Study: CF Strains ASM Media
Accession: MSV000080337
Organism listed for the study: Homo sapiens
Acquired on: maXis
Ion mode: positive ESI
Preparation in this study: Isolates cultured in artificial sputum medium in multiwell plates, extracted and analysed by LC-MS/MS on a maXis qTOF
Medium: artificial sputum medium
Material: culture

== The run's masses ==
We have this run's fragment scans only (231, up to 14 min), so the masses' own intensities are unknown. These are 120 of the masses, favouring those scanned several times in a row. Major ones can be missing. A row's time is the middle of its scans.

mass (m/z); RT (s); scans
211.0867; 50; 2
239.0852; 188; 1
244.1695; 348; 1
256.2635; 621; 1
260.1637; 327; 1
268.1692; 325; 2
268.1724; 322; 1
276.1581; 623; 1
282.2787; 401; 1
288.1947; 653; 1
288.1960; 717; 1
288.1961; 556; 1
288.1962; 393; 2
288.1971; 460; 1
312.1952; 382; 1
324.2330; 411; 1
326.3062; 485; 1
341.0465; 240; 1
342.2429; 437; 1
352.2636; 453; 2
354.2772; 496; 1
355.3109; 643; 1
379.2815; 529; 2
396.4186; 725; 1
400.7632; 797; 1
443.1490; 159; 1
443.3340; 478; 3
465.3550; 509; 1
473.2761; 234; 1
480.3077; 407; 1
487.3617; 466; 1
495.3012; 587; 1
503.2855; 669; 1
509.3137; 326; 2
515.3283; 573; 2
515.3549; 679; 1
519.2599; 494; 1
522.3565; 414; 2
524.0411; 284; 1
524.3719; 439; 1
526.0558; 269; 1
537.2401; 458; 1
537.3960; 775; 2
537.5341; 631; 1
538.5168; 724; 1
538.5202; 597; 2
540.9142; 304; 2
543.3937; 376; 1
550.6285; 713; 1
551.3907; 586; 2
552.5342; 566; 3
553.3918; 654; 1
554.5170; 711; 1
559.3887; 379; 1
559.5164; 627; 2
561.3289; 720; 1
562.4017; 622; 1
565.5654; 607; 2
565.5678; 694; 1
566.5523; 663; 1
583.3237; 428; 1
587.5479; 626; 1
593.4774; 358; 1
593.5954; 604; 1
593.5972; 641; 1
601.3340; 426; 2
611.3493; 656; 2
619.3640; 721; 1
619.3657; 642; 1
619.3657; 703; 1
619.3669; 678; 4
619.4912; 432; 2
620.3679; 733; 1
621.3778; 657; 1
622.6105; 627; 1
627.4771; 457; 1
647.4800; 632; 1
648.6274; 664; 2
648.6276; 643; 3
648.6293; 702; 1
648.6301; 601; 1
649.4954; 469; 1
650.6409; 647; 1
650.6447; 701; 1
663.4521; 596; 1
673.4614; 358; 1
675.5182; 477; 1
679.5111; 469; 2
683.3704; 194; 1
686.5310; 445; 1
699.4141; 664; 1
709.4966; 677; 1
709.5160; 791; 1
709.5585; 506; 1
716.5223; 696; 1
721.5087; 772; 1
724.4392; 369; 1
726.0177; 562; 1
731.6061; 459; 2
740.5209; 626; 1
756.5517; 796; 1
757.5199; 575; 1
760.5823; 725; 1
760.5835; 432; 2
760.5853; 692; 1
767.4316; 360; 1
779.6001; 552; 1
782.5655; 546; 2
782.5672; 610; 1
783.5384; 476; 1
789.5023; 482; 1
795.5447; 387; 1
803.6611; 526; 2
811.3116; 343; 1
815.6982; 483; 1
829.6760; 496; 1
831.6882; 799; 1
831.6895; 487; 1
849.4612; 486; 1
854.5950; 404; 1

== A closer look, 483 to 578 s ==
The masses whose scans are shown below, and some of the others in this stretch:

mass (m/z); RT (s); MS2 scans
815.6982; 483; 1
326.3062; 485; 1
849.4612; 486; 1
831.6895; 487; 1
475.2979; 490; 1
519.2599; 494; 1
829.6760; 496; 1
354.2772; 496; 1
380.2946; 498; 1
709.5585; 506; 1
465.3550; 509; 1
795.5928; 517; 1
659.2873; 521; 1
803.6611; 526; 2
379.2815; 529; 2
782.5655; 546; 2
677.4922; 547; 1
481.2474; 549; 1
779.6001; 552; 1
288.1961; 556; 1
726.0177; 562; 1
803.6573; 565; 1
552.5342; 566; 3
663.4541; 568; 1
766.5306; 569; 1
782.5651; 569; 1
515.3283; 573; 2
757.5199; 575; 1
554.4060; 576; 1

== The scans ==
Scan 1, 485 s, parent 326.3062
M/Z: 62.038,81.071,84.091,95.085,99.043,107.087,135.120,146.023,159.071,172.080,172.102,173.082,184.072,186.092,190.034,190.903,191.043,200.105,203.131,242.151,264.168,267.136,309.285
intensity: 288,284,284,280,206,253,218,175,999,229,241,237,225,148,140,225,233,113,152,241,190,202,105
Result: Best ion formula, uncertain: C20H40NO2+. Much of the strong signal is not assigned to this ion.

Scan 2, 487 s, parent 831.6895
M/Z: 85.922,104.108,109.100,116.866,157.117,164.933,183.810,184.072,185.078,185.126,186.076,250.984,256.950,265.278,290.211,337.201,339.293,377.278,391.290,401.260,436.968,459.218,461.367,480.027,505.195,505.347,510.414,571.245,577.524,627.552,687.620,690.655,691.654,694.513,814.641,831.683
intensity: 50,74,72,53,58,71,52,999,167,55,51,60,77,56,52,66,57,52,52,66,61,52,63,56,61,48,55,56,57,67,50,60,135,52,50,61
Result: Best ion formula, uncertain: C47H96N2O7P+. A better scan would help confirm this. Estimated probability 0.73.
Peaks:
104.108: C5H14NO+
109.100: C8H13+
184.072: C5H15NO4P+
290.211: C18H28NO2+
377.278: C22H37N2O3+
577.524: C37H69O4+
690.655: C41H89NO4P+

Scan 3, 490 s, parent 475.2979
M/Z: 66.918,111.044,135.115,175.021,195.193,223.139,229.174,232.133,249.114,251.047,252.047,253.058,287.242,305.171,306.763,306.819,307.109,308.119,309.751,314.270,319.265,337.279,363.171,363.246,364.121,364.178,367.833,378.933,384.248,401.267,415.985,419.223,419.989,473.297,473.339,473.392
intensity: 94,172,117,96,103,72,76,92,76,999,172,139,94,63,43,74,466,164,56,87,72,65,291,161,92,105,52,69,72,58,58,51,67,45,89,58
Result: Best ion formula, uncertain: C28H44O4P+. Estimated probability 0.81. Class: Organic phosphoric acids and derivatives.
Peaks:
307.109: C16H20O4P+
363.171: C20H28O4P+
Possible structures for C28H43O4P [M+H]+ (probability):
CC(C)(C)CC(C)(C)c1ccc(OP(=O)(O)Oc2ccc(C(C)(C)CC(C)(C)C)cc2)cc1 (0.27)
bis(4-tert-butylphenyl) 2-ethylhexyl phosphate, CCCCC(CC)COP(=O)(Oc1ccc(C(C)(C)C)cc1)Oc1ccc(C(C)(C)C)cc1 (0.10)
bis(4-octylphenyl) hydrogen phosphate, CCCCCCCCc1ccc(OP(=O)(O)Oc2ccc(CCCCCCCC)cc2)cc1 (0.07)
hexadecyl diphenyl phosphate, CCCCCCCCCCCCCCCCOP(=O)(Oc1ccccc1)Oc1ccccc1 (0.07)
2-hexyldecyl diphenyl phosphate, CCCCCCCCC(CCCCCC)COP(=O)(Oc1ccccc1)Oc1ccccc1 (0.05)
other (0.44)

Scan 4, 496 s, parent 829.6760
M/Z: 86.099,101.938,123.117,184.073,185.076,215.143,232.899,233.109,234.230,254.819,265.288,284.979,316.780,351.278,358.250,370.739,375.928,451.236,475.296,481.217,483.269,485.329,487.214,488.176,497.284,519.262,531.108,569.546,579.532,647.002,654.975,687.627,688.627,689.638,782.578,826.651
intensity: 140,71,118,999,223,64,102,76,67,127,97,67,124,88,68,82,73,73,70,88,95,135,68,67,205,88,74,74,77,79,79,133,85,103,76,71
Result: Best ion formula, uncertain: C47H94N2O7P+. A better scan would help confirm this. Estimated probability 0.73.
Peaks:
123.117: C9H15+
184.073: C5H15NO4P+
215.143: C15H19O+
265.288: C19H37+
358.250: C19H37NO3P+
475.296: C23H44N2O6P+
579.532: C37H71O4+
688.627: C44H82NO4+

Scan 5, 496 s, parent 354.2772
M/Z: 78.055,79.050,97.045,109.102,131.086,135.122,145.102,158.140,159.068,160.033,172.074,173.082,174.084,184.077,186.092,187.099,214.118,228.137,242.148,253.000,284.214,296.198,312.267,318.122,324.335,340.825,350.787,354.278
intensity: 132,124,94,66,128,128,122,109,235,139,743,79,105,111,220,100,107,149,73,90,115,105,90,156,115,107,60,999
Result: Best ion formula, uncertain: C24H36NO+. A better scan would help confirm this. Estimated probability 0.72.
Peaks:
109.102: C8H13+
131.086: C10H11+
145.102: C11H13+
172.074: C11H10NO+
184.077: C12H10NO+
186.092: C12H12NO+
228.137: C15H18NO+
312.267: C22H34N+ (C2H2O lost)
354.278: C24H36NO+ precursor

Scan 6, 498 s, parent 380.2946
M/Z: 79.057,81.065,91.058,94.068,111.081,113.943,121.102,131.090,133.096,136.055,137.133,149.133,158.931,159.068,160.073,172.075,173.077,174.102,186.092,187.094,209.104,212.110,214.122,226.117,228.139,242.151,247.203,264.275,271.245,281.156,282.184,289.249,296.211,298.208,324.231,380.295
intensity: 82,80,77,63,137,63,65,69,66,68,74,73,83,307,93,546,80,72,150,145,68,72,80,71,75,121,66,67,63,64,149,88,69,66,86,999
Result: Best ion formula, uncertain: C26H38NO+. A better scan would help confirm this.

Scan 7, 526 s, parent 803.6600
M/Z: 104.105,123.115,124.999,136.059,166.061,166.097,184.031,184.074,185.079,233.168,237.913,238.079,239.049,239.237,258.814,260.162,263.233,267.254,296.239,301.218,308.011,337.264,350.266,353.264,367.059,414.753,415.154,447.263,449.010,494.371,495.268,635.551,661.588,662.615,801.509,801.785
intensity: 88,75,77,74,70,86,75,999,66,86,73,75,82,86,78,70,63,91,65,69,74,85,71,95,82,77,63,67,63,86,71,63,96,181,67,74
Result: Tentatively the lipid SM 40:1;O3 (C45H91N2O7P, [M+H]+). Estimated probability 0.57.
Peaks:
136.059: C4H10NO4+
184.074: C5H15NO4P+
239.237: C16H31O+
263.233: C13H31N2O3+
296.239: C21H30N+
301.218: C20H29O2+
635.551: C35H76N2O5P+
661.588: C39H82O5P+

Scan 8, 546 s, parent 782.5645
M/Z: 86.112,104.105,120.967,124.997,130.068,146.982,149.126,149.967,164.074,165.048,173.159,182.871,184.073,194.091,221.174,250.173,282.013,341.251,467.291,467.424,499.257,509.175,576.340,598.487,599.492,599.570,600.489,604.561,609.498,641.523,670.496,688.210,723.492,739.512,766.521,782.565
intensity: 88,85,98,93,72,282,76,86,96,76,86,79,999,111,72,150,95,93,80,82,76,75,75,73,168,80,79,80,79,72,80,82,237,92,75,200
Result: Best ion formula, uncertain: C42H82NNaO8P+. Estimated probability 0.66. Class: Glycerophospholipids.
Peaks:
120.967: C2H2O4P+
146.982: C2H5NaO4P+
221.174: C11H25O4+
467.291: C24H45NaO5P+
467.424: C31H56NaO+
723.492: C39H73NaO8P+ (C3H9N lost)
782.565: C42H82NNaO8P+ precursor

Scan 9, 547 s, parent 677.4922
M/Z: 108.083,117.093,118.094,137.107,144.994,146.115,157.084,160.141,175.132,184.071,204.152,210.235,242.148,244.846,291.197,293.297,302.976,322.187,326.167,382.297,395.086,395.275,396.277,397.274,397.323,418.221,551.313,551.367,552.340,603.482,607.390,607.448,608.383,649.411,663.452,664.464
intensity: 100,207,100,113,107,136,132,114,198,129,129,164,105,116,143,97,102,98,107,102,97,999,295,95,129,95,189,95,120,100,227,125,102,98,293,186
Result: By mass alone: 137.107 C8H13N2+.

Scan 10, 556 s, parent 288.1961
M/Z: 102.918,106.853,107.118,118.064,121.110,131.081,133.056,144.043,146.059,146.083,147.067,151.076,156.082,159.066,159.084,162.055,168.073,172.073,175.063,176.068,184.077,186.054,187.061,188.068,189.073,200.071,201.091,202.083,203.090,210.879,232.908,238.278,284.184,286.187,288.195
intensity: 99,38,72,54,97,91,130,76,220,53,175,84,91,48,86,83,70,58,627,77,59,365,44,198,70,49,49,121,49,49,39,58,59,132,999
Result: Composition C18H26NO2+; not identified further.

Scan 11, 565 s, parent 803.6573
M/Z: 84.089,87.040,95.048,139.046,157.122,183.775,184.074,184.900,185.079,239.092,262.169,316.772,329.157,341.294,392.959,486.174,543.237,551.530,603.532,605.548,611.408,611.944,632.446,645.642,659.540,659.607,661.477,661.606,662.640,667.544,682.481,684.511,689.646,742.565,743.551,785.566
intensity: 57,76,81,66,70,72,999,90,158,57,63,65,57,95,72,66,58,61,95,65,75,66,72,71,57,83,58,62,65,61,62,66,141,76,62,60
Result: Best ion formula, uncertain: C45H92N2O7P+. A better scan would help confirm this. Estimated probability 0.87.
Peaks:
95.048: C6H7O+
157.122: C9H17O2+
184.074: C5H15NO4P+
659.540: C38H76O6P+
667.544: C35H76N2O7P+

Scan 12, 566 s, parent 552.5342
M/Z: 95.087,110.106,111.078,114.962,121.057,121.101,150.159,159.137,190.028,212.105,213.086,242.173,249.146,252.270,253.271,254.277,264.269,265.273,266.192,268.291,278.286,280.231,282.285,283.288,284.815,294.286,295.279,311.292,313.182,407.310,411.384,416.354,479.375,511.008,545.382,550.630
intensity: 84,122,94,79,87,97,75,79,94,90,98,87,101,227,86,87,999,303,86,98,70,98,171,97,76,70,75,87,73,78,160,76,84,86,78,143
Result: Ion C35H70NO3+, likely [M+H]+ of C35H69NO3; structure open. Estimated probability 0.77. Class: Sphingolipids.
Peaks:
121.101: C9H13+
159.137: C9H19O2+
252.270: C17H34N+
264.269: C18H34N+
278.286: C19H36N+
411.384: C26H51O3+

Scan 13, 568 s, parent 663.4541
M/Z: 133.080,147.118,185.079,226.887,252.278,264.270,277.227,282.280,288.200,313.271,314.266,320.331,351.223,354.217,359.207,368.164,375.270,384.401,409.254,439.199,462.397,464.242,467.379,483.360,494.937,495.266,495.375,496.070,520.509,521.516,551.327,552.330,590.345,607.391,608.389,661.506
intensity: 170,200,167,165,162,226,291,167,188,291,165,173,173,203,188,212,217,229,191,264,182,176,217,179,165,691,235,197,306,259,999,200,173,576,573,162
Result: [M+H]+ of C42H63O4P; a weak lead is Tris(2,4-di-tert-butylphenyl)phosphate, CC(C)(C)c1ccc(OP(=O)(Oc2ccc(C(C)(C)C)cc2C(C)(C)C)Oc2ccc(C(C)(C)C)cc2C(C)(C)C)c(C(C)(C)C)c1 or something close to it. Much of the strong signal is not assigned to this ion.

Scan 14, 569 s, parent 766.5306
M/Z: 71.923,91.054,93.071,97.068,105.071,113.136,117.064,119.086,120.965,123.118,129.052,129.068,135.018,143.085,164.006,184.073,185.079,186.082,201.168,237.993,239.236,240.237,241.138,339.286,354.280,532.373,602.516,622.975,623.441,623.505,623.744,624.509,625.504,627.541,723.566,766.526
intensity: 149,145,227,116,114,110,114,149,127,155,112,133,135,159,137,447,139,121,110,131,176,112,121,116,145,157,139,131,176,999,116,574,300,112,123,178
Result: By mass alone: 119.086 C9H11+, 105.071 C8H9+, 93.071 C7H9+, 91.054 C7H7+.

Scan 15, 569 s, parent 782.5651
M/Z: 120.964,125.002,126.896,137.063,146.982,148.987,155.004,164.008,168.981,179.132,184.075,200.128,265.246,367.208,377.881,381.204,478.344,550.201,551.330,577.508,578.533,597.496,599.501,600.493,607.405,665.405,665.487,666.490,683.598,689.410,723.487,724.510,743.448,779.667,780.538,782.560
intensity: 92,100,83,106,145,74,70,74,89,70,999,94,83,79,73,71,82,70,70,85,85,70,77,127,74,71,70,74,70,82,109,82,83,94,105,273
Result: Tentatively the lipid PC 36:4 (C44H80NO8P, [M+H]+). Estimated probability 0.57.
Peaks:
200.128: C10H18NO3+
367.208: C27H27O+
478.344: C28H49NO3P+
578.533: C40H68NO+
599.501: C39H67O4+

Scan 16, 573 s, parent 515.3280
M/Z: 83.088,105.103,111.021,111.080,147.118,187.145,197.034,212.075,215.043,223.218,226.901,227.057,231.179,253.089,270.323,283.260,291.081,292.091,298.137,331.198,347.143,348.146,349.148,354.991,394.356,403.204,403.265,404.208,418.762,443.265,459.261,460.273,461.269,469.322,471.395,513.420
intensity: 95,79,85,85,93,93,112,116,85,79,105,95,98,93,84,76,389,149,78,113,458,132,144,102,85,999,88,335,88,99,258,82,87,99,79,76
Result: Best ion formula, uncertain: C31H48O4P+. A better scan would help confirm this.

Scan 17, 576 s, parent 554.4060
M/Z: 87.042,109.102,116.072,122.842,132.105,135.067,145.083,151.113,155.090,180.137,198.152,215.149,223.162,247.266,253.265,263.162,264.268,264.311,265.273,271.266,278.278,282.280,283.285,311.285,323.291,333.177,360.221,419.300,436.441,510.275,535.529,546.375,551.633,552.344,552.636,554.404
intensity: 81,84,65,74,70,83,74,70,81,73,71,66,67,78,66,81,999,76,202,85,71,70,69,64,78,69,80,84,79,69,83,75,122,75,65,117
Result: By mass alone: 151.113 C10H15O+, 109.102 C8H13+.

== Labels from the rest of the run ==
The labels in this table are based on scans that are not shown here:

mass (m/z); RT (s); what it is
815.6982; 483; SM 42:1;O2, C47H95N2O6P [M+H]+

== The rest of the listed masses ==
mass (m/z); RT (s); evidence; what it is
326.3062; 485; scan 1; tentatively C20H40NO2+ (the spectrum may be mixed)
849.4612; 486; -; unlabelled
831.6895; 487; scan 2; tentatively C47H96N2O7P+
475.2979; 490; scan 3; tentatively C28H44O4P+
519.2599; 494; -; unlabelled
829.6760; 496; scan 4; tentatively C47H94N2O7P+
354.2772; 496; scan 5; tentatively C24H36NO+
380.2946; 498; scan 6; tentatively C26H38NO+
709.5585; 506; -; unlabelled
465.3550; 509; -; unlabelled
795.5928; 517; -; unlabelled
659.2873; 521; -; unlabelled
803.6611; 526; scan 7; tentatively SM 40:1;O3, C45H91N2O7P [M+H]+
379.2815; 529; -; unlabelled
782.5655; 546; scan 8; tentatively C42H82NNaO8P+
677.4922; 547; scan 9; unlabelled
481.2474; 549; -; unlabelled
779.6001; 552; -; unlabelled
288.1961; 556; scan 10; probably C18H26NO2+
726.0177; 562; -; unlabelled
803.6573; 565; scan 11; tentatively C45H92N2O7P+
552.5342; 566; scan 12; probably C35H69NO3 [M+H]+
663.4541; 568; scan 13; tentatively Tris(2,4-di-tert-butylphenyl)phosphate or an isomer, C42H63O4P [M+H]+ (the spectrum may be mixed), usually a lab contaminant
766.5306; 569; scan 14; unlabelled
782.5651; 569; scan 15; tentatively PC 36:4, C44H80NO8P [M+H]+
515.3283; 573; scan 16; tentatively C31H48O4P+
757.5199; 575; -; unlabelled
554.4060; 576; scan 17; unlabelled